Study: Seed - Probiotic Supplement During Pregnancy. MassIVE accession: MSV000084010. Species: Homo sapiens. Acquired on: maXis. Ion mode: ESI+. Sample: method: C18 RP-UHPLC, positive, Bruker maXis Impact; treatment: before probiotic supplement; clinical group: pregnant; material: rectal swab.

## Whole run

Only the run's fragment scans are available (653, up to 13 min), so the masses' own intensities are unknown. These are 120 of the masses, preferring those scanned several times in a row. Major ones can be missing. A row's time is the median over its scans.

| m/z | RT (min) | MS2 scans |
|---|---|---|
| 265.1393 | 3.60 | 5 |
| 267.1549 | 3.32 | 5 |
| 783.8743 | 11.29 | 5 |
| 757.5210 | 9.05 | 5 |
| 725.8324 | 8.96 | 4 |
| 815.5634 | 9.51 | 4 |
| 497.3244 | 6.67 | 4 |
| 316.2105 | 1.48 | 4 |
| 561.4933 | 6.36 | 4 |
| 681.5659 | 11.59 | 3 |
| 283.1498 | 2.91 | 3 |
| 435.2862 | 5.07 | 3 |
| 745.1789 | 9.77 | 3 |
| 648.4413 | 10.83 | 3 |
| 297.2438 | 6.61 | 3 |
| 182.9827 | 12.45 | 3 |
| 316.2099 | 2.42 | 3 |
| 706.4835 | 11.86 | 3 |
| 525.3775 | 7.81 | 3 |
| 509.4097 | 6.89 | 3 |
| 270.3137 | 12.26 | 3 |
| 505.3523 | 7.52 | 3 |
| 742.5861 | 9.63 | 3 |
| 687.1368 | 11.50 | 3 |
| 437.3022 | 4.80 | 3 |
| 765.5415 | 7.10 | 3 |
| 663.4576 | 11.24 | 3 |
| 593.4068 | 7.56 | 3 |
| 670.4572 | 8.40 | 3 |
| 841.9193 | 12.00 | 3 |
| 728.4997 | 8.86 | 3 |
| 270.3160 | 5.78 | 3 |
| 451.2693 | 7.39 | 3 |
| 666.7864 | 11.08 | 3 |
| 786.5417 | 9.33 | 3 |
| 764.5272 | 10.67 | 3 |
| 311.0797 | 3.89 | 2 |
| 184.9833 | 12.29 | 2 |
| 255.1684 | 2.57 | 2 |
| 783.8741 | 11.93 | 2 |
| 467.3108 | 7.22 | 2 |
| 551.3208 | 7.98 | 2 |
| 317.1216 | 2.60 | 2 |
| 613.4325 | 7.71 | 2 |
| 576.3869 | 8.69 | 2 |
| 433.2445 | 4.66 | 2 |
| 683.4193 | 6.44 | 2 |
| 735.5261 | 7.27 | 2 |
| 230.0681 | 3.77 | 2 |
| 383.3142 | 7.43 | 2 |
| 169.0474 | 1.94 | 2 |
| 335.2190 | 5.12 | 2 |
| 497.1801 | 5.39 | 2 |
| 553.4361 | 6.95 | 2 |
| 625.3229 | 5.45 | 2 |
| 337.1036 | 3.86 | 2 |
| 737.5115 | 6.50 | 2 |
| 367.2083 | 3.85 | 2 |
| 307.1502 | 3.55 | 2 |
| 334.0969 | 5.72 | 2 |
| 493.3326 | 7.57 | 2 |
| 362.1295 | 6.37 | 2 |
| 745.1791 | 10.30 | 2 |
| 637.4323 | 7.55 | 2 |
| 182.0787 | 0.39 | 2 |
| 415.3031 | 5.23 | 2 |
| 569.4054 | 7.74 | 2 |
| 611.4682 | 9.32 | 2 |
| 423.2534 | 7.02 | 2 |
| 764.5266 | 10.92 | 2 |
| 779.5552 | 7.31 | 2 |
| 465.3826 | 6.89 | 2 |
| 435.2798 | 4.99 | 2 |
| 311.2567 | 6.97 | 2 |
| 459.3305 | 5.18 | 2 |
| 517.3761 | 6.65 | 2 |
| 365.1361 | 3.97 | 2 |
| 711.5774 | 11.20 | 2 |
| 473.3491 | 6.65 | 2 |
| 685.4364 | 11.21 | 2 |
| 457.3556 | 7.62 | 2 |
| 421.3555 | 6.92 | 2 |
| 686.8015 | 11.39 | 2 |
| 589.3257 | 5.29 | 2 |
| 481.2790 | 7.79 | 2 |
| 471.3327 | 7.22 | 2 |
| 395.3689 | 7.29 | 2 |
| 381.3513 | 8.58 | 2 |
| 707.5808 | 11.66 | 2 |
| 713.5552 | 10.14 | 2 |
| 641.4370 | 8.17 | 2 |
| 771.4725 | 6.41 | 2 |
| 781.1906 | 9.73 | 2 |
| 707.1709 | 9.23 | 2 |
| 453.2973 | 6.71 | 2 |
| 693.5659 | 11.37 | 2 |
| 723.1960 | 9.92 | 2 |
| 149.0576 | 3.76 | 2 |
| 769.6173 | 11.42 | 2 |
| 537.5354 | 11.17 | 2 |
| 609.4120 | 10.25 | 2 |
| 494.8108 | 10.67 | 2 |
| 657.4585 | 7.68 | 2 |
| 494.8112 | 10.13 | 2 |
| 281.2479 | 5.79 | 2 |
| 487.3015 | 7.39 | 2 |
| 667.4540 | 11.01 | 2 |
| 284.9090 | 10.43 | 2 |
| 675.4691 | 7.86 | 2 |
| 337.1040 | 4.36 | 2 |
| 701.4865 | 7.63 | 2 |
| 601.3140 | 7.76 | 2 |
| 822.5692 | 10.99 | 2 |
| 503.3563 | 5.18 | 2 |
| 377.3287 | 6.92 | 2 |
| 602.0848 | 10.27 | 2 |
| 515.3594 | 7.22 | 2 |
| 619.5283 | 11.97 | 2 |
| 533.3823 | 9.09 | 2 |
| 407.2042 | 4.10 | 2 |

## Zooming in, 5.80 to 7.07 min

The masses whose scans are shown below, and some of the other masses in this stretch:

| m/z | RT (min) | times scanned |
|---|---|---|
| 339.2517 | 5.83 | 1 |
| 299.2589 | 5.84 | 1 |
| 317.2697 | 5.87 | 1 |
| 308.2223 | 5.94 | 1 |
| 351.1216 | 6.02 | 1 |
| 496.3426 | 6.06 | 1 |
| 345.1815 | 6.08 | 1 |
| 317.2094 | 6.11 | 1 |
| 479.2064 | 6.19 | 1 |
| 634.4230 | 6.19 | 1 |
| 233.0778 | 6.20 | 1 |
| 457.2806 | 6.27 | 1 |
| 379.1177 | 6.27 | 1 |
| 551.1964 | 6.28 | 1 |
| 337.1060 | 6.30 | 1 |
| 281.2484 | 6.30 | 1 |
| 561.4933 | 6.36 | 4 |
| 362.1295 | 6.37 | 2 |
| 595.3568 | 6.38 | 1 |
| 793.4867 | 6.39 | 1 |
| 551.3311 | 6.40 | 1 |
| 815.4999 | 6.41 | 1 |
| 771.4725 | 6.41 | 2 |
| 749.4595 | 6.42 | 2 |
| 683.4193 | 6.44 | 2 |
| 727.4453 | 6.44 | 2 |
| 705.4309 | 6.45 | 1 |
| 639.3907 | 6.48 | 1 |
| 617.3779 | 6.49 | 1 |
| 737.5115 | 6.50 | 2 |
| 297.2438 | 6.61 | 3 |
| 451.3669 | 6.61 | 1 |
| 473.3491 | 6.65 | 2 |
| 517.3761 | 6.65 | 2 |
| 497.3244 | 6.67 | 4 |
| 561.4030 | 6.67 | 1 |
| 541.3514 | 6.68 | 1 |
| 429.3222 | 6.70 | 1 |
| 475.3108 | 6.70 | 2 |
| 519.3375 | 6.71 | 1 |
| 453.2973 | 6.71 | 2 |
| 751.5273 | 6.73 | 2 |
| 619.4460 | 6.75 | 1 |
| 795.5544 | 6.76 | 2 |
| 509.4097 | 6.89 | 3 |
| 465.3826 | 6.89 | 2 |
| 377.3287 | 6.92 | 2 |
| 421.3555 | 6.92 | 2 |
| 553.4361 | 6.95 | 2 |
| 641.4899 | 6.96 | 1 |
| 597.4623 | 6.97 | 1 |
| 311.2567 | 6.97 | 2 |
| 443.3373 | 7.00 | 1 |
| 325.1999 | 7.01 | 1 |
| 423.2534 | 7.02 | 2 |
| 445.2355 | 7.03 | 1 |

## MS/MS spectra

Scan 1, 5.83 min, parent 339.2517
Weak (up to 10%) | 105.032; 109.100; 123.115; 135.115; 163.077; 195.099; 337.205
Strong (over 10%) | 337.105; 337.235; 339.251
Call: Ion formula C18H36NaO4+; adduct and structure open. This ion alone may not settle the call.

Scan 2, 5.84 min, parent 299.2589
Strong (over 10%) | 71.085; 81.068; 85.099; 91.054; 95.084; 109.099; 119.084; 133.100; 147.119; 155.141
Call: Ion formula C18H35O3+; adduct and structure open. Likely class: Fatty Acyls.
Peak formulas, by exact mass:
- 71.085 = C5H11+
- 81.068 = C6H9+
- 85.099 = C6H13+
- 91.054 = C7H7+
- 95.084 = C7H11+
- 109.099 = C8H13+
- 119.084 = C9H11+
- 133.100 = C10H13+
- 155.141 = C10H19O+

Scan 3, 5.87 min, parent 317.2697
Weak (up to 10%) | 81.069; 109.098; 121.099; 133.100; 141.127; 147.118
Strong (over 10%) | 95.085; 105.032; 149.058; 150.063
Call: C18H37O4+; most likely C18H36O4 as [M+H]+. No structure assigned. Much of the strong signal is not assigned to this ion.

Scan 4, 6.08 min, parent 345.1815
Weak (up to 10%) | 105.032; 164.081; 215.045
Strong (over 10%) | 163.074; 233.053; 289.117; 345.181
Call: C15H31NaO5P+; most likely C15H31O5P as [M+Na]+. No structure assigned. Likely class: Organic phosphonic acids and derivatives.
Peak formulas, by exact mass:
- 163.074 = C10H11O2+
- 233.053 = C7H15NaO5P+
- 289.117 = C11H23NaO5P+
- 345.181 = C15H31NaO5P+ precursor
Candidates for C15H31O5P [M+Na]+, with the chance of each:
- butyl 3-dibutoxyphosphorylpropanoate, CCCCOC(=O)CCP(=O)(OCCCC)OCCCC: 0.46
- butyl 2-dibutoxyphosphorylpropanoate, CCCCOC(=O)C(C)P(=O)(OCCCC)OCCCC: 0.07
- other: 0.47

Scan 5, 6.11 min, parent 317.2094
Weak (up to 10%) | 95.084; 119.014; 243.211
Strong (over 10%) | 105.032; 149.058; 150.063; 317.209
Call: Formula candidates: C18H30NaO3+ 0.28.

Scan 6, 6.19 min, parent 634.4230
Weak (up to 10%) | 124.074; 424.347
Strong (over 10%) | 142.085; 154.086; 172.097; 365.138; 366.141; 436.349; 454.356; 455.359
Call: Formula candidates: C38H56N3O5+ 0.16. Mass differences fit C6H12O6 to 454.356.

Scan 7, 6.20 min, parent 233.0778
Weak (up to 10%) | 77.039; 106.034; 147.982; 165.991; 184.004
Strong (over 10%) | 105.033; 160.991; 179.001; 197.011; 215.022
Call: Ion formula probably C11H14NaO4+. A better scan would help confirm this. Much of the strong signal is not assigned to this ion.

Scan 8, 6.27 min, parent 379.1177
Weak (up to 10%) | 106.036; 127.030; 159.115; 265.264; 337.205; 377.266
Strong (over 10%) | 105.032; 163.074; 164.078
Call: C20H20NaO6+; most likely C20H20O6 as [M+Na]+. No structure assigned. Likely class: Benzene and substituted derivatives. A better scan would help confirm this.
Peak formulas, by exact mass:
- 163.074 = C10H11O2+

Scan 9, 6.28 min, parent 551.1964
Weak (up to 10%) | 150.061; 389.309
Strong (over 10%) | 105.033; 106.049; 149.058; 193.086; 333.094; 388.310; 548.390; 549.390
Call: Ion formula probably C30H31O10+. A better scan would help confirm this. Much of the strong signal is not assigned to this ion.

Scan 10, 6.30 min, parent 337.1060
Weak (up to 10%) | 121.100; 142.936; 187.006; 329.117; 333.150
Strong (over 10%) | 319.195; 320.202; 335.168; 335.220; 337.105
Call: Ion formula probably C18H18NaO5+. This ion alone may not settle the call. Much of the strong signal is not assigned to this ion.

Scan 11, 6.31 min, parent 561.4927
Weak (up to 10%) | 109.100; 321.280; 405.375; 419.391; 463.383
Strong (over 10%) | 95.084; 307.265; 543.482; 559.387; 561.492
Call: No annotation.

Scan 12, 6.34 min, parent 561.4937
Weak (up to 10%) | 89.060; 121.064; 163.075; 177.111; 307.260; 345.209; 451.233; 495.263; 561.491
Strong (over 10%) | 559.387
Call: Ion formula probably C36H65O4+. A better scan would help confirm this. Much of the strong signal is not assigned to this ion.

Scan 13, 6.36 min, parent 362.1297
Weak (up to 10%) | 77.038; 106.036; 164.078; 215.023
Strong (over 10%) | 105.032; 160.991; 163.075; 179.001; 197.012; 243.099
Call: Unknown.

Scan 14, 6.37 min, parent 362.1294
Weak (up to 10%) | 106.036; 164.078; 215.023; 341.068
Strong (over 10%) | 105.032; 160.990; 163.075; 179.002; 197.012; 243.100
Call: Unassigned.

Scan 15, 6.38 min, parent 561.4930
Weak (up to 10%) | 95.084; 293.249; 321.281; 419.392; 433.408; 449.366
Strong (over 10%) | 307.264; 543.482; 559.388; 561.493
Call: No annotation.

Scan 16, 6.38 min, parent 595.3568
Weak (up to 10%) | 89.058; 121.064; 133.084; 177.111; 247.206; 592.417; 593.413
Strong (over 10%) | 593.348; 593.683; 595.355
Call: By mass alone: 89.058 C4H9O2+. Possible markers: 89.058 (polyethylene glycol unit).

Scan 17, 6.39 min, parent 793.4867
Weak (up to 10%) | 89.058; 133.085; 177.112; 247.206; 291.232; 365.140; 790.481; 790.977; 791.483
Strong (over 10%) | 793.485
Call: By mass alone: 89.058 C4H9O2+. Possible markers: 89.058 (polyethylene glycol unit).

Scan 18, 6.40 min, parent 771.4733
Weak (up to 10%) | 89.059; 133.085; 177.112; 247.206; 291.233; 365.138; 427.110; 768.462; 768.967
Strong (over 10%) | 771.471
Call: By mass alone: 89.059 C4H9O2+. Possible markers: 89.059 (polyethylene glycol unit).

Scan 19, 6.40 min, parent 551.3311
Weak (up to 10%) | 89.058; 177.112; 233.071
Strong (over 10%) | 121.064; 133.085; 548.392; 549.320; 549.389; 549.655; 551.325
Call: By mass alone: 89.058 C4H9O2+. Possible markers: 89.058 (polyethylene glycol unit).

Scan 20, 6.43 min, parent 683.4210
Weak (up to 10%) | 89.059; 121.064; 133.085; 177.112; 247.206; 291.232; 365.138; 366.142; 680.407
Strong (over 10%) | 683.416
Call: By mass alone: 89.059 C4H9O2+. Possible markers: 89.059 (polyethylene glycol unit).

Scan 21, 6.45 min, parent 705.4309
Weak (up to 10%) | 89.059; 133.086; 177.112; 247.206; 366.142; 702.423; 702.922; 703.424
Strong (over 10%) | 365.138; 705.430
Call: No annotation.

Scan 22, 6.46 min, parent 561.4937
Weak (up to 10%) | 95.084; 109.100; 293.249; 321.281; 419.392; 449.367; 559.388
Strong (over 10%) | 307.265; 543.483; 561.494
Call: No annotation.

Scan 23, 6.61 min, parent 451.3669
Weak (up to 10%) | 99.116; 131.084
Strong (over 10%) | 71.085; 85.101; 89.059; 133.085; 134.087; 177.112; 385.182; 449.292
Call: By mass alone: 99.116 C7H15+, 89.059 C4H9O2+, 85.101 C6H13+, 71.085 C5H11+. Possible markers: 89.059 (polyethylene glycol unit).

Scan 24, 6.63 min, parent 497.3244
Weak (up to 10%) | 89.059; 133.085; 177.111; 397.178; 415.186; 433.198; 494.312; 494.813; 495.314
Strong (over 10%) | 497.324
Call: By mass alone: 89.059 C4H9O2+. Possible markers: 89.059 (polyethylene glycol unit).

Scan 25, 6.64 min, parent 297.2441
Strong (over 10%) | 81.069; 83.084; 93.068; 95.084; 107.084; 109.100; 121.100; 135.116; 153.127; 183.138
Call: Ion formula C18H33O3+; adduct and structure open. A better scan would help confirm this.
Peak formulas, by exact mass:
- 81.069 = C6H9+
- 83.084 = C6H11+
- 93.068 = C7H9+
- 95.084 = C7H11+
- 107.084 = C8H11+
- 109.100 = C8H13+
- 121.100 = C9H13+
- 135.116 = C10H15+
- 153.127 = C10H17O+
- 183.138 = C11H19O2+

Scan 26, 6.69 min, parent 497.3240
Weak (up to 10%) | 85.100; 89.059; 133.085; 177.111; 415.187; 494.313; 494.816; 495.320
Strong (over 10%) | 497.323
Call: By mass alone: 89.059 C4H9O2+, 85.100 C6H13+. Possible markers: 89.059 (polyethylene glycol unit).

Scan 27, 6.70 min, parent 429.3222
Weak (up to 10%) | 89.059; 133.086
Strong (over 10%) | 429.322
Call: Ion formula C24H45O6+; adduct and structure open.
Candidates for C24H44O6 [M+H]+, with the chance of each:
- 2,5-dicyclohexyl-1,4,7,10,13,16-hexaoxacyclooctadecane, C1CCC(C2COCCOCCOCCOCCOC(C3CCCCC3)CO2)CC1: 0.08
- 2,3-dicyclohexyl-1,4,7,10,13,16-hexaoxacyclooctadecane, C1CCC(C2OCCOCCOCCOCCOCCOC2C2CCCCC2)CC1: 0.04
- other: 0.88

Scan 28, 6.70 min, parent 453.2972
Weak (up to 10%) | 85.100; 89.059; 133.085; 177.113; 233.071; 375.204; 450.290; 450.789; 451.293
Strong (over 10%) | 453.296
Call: By mass alone: 89.059 C4H9O2+, 85.100 C6H13+. Possible markers: 89.059 (polyethylene glycol unit).

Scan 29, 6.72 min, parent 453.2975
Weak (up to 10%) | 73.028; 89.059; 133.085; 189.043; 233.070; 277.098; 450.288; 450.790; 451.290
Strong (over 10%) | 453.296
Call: By mass alone: 89.059 C4H9O2+, 73.028 C3H5O2+. Possible markers: 89.059 (polyethylene glycol unit).

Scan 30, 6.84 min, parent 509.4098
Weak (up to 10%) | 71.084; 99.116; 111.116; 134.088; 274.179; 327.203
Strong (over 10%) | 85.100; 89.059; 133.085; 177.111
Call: C27H57O8+; most likely C27H56O8 as [M+H]+. No structure assigned. Likely class: Organooxygen compounds. A better scan would help confirm this.
Peak formulas, by exact mass:
- 71.084 = C5H11+
- 85.100 = C6H13+
- 99.116 = C7H15+
- 111.116 = C8H15+
Candidates for C27H56O8 [M+H]+, with the chance of each:
- CCCCCCCCCCCCCOCCOCCOCCOCCOCCOCCOCCO: 0.10
- CC(C)CCCCCCCCCCOCCOCCOCCOCCOCCOCCOCCO: 0.08
- other: 0.82

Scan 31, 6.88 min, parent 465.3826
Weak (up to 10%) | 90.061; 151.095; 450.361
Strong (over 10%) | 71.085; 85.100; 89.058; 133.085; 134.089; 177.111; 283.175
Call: Tentatively CCCCCCCCCCCCCOCCOCCOCCOCCOCCOCCO or a related isomer (C25H52O7, [M+H]+). Likely class: Organooxygen compounds.
Peak formulas, by exact mass:
- 71.085 = C5H11+
- 85.100 = C6H13+
- 151.095 = C6H15O4+
- 283.175 = C12H27O7+
Candidates for C25H52O7 [M+H]+, with the chance of each:
- CCCCCCCCCCCCCOCCOCCOCCOCCOCCOCCO: 0.42
- CC(C)CCCCCCCCCCOCCOCCOCCOCCOCCOCCO: 0.05
- other: 0.53

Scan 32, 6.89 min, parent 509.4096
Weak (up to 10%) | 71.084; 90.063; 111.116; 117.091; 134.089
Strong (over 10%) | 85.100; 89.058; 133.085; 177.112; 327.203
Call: Ion formula probably C27H57O8+.
Peak formulas, by exact mass:
- 71.084 = C5H11+
- 85.100 = C6H13+
- 111.116 = C8H15+
- 117.091 = C6H13O2+
Candidates for C27H56O8 [M+H]+, with the chance of each:
- CCCCCCCCCCCCCOCCOCCOCCOCCOCCOCCOCCO: 0.21
- CC(C)CCCCCCCCCCOCCOCCOCCOCCOCCOCCOCCO: 0.04
- other: 0.75

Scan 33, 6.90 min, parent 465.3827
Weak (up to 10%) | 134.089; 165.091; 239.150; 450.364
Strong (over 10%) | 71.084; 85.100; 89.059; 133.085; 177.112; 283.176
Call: Tentatively CCCCCCCCCCCCCOCCOCCOCCOCCOCCOCCO or a related isomer (C25H52O7, [M+H]+). Likely class: Organooxygen compounds.
Peak formulas, by exact mass:
- 71.084 = C5H11+
- 85.100 = C6H13+
- 165.091 = C10H13O2+
- 283.176 = C12H27O7+
Candidates for C25H52O7 [M+H]+, with the chance of each:
- CCCCCCCCCCCCCOCCOCCOCCOCCOCCOCCO: 0.42
- CC(C)CCCCCCCCCCOCCOCCOCCOCCOCCOCCO: 0.05
- other: 0.53

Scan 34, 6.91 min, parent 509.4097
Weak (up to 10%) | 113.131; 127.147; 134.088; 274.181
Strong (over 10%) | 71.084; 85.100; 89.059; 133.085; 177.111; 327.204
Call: C27H57O8+; most likely C27H56O8 as [M+H]+. No structure assigned. Likely class: Organooxygen compounds. A better scan would help confirm this.
Peak formulas, by exact mass:
- 71.084 = C5H11+
- 85.100 = C6H13+
- 113.131 = C8H17+
- 127.147 = C9H19+
Candidates for C27H56O8 [M+H]+, with the chance of each:
- CCCCCCCCCCCCCOCCOCCOCCOCCOCCOCCOCCO: 0.10
- CC(C)CCCCCCCCCCOCCOCCOCCOCCOCCOCCOCCO: 0.08
- other: 0.82

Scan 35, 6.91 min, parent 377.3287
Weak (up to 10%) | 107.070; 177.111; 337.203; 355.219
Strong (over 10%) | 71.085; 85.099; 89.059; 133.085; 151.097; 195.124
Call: C21H45O5+; most likely C21H44O5 as [M+H]+. No structure assigned. Likely class: Organooxygen compounds.
Peak formulas, by exact mass:
- 71.085 = C5H11+
- 85.099 = C6H13+
- 107.070 = C4H11O3+
Candidates for C21H44O5 [M+H]+, with the chance of each:
- 2-[2-[2-(2-tridecoxyethoxy)ethoxy]ethoxy]ethanol, CCCCCCCCCCCCCOCCOCCOCCOCCO: 0.43
- 2-[2-[2-[2-(11-methyldodecoxy)ethoxy]ethoxy]ethoxy]ethanol, CC(C)CCCCCCCCCCOCCOCCOCCOCCO: 0.05
- other: 0.52

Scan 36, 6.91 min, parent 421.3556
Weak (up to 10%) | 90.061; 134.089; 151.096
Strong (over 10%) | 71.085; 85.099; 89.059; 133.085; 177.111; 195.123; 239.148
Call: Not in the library, but it fragments like Laureth-5 (CCCCCCCCCCCCOCCOCCOCCOCCOCCO) offset by +14.0157 = +CH2. Ion C23H49O6+, neutral C23H48O6. Suggests one more CH2 (methylated form or homolog). The scaffold is a hypothesis.
Peak formulas, by exact mass:
- 71.085 = C5H11+
- 85.099 = C6H13+
- 151.096 = C6H15O4+
- 195.123 = C8H19O5+
- 239.148 = C10H23O6+

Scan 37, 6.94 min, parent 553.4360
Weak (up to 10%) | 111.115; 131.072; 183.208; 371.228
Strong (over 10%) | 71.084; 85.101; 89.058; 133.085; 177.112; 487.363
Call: C29H61O9+; most likely C29H60O9 as [M+H]+. No structure assigned. A better scan would help confirm this.
Peak formulas, by exact mass:
- 71.084 = C5H11+
- 85.101 = C6H13+
- 89.058 = C4H9O2+
- 111.115 = C8H15+
- 133.085 = C6H13O3+
- 177.112 = C8H17O4+
- 183.208 = C13H27+
- 371.228 = C16H35O9+
- 487.363 = C27H51O7+
Candidates for C29H60O9 [M+H]+, with the chance of each:
- CCCCCCCCCCCCCOCCOCCOCCOCCOCCOCCOCCOCCO: 0.26
- CC(C)CCCCCCCCCCOCCOCCOCCOCCOCCOCCOCCOCCO: 0.03
- other: 0.71

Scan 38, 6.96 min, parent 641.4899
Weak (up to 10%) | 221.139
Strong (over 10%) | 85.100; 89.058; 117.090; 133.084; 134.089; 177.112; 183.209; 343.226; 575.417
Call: C33H69O11+; most likely C33H68O11 as [M+H]+. No structure assigned. Likely class: Organooxygen compounds.
Peak formulas, by exact mass:
- 85.100 = C6H13+
- 89.058 = C4H9O2+
- 117.090 = C6H13O2+
- 133.084 = C6H13O3+
- 177.112 = C8H17O4+
- 183.209 = C13H27+
- 221.139 = C10H21O5+
- 343.226 = C22H31O3+
Candidates for C33H68O11 [M+H]+, with the chance of each:
- C13-Alcohol-10-ethoxylate, CCCCCCCCCCCCCOCCOCCOCCOCCOCCOCCOCCOCCOCCOCCO: 0.44
- CC(C)CCCCCCCCCCOCCOCCOCCOCCOCCOCCOCCOCCOCCOCCO: 0.05
- other: 0.51

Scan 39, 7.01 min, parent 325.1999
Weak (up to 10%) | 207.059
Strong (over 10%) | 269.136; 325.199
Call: [M+Na]+ of C16H30O5; best candidate, uncertain: dibutyl 2-butoxybutanedioate, CCCCOC(=O)CC(OCCCC)C(=O)OCCCC. This ion alone may not settle the call.
Peak formulas, by exact mass:
- 269.136 = C12H22NaO5+
- 325.199 = C16H30NaO5+ precursor

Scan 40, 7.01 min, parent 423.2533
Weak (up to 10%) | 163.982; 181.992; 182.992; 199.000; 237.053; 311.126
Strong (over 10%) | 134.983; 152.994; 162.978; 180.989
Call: [M+H]+ of C20H39O7P; best candidate, uncertain: dibutyl 2-dibutoxyphosphorylbutanedioate, CCCCOC(=O)CC(C(=O)OCCCC)P(=O)(OCCCC)OCCCC. Likely class: Organic phosphonic acids and derivatives.
Peak formulas, by exact mass:
- 134.983 = C3H4O4P+
- 152.994 = C3H6O5P+
- 162.978 = C4H4O5P+
- 180.989 = C4H6O6P+
Candidates for C20H39O7P [M+H]+, with the chance of each:
- dibutyl 2-dibutoxyphosphorylbutanedioate, CCCCOC(=O)CC(C(=O)OCCCC)P(=O)(OCCCC)OCCCC: 0.64
- other: 0.36

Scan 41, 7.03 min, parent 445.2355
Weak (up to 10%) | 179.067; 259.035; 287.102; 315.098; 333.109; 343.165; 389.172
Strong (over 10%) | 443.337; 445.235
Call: Elutes with scan 40, and together they fit one molecule, C20H39O7P, as [M+H]+ there and [M+Na]+ here. That would make the ion C20H39NaO7P+.

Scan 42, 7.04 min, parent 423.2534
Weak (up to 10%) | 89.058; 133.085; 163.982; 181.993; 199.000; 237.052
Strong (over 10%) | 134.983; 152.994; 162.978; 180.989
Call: [M+H]+ of C20H39O7P; best candidate, uncertain: dibutyl 2-dibutoxyphosphorylbutanedioate, CCCCOC(=O)CC(C(=O)OCCCC)P(=O)(OCCCC)OCCCC. A better scan would help confirm this.
Peak formulas, by exact mass:
- 134.983 = C3H4O4P+
- 152.994 = C3H6O5P+
- 162.978 = C4H4O5P+
- 180.989 = C4H6O6P+
Candidates for C20H39O7P [M+H]+, with the chance of each:
- dibutyl 2-dibutoxyphosphorylbutanedioate, CCCCOC(=O)CC(C(=O)OCCCC)P(=O)(OCCCC)OCCCC: 0.58
- other: 0.42

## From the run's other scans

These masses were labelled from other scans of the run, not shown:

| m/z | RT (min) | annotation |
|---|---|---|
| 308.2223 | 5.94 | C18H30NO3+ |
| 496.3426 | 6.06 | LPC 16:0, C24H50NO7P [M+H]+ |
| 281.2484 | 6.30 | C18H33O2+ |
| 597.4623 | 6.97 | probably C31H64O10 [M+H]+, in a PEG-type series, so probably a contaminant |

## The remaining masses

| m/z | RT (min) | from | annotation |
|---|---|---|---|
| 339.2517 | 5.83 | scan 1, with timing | probably [M+Na]+ of the molecule that gives 317.2697 (C18H36O4) |
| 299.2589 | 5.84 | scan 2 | C18H35O3+ |
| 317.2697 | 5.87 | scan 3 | probably C18H36O4 [M+H]+ (the spectrum may be mixed) |
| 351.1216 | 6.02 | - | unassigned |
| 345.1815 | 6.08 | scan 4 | probably C15H31O5P [M+Na]+ |
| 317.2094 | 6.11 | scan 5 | unassigned |
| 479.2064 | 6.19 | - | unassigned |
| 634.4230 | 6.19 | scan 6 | unassigned |
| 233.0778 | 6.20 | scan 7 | tentatively C11H14NaO4+ (the spectrum may be mixed) |
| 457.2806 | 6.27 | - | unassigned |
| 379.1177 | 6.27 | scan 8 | probably C20H20O6 [M+Na]+ |
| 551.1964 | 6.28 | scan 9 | tentatively C30H31O10+ (the spectrum may be mixed) |
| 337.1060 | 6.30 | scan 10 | tentatively C18H18NaO5+ (the spectrum may be mixed) |
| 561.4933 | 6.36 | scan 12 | tentatively C36H65O4+ (the spectrum may be mixed) |
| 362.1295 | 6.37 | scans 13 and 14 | unassigned |
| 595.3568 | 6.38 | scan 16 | unassigned |
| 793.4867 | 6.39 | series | probably a PEG-type polymer or detergent, one of a series with steps of C2H4O |
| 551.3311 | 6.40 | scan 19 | unassigned |
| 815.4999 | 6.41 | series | probably a PEG-type polymer or detergent, one of a series with steps of C2H4O |
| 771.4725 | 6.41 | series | probably a PEG-type polymer or detergent, one of a series with steps of C2H4O |
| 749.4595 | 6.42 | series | probably a PEG-type polymer or detergent, one of a series with steps of C2H4O |
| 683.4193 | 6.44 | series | probably a PEG-type polymer or detergent, one of a series with steps of C2H4O |
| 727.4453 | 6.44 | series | probably a PEG-type polymer or detergent, one of a series with steps of C2H4O |
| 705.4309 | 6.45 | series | probably a PEG-type polymer or detergent, one of a series with steps of C2H4O |
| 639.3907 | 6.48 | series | probably a PEG-type polymer or detergent, one of a series with steps of C2H4O |
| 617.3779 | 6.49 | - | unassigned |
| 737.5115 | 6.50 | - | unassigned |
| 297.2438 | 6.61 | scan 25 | probably C18H33O3+ |
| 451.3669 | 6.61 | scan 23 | unassigned |
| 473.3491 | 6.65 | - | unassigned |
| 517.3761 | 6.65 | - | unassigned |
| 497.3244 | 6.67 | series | probably a PEG-type polymer or detergent, one of a series with steps of C2H4O |
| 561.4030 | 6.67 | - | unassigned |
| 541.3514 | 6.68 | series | probably a PEG-type polymer or detergent, one of a series with steps of C2H4O |
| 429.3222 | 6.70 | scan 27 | C24H45O6+ |
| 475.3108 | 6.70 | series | probably a PEG-type polymer or detergent, one of a series with steps of C2H4O |
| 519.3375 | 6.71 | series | probably a PEG-type polymer or detergent, one of a series with steps of C2H4O |
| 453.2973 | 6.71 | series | probably a PEG-type polymer or detergent, one of a series with steps of C2H4O |
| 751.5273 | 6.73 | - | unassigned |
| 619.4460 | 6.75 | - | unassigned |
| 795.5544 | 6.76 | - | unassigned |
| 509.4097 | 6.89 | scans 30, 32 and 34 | probably C27H56O8 [M+H]+, in a PEG-type series, so probably a contaminant |
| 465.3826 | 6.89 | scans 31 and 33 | tentatively CCCCCCCCCCCCCOCCOCCOCCOCCOCCOCCO or an isomer, C25H52O7 [M+H]+, usually a lab contaminant |
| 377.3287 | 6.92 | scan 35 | probably C21H44O5 [M+H]+, in a PEG-type series, so probably a contaminant |
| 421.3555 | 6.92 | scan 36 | C23H49O6+, in a PEG-type series, so probably a contaminant |
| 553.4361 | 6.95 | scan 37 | probably C29H60O9 [M+H]+, in a PEG-type series, so probably a contaminant |
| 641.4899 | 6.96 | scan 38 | probably C33H68O11 [M+H]+, in a PEG-type series, so probably a contaminant |
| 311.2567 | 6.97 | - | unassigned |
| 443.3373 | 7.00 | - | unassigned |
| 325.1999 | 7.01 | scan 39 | tentatively dibutyl 2-butoxybutanedioate, C16H30O5 [M+Na]+, usually a lab contaminant |
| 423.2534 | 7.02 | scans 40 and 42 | tentatively dibutyl 2-dibutoxyphosphorylbutanedioate, C20H39O7P [M+H]+, usually a lab contaminant |
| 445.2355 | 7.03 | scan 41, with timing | probably [M+Na]+ of the molecule that gives 423.2534 (tentatively dibutyl 2-dibutoxyphosphorylbutanedioate), usually a lab contaminant |

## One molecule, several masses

- At 5.87 min, 2 masses probably come from one molecule, C18H36O4: 317.2697 [M+H]+ and 339.2517 [M+Na]+.
- At 7.02 min, 2 masses probably come from one molecule, tentatively dibutyl 2-dibutoxyphosphorylbutanedioate (C20H39O7P), usually a lab contaminant: 423.2534 [M+H]+ and 445.2355 [M+Na]+.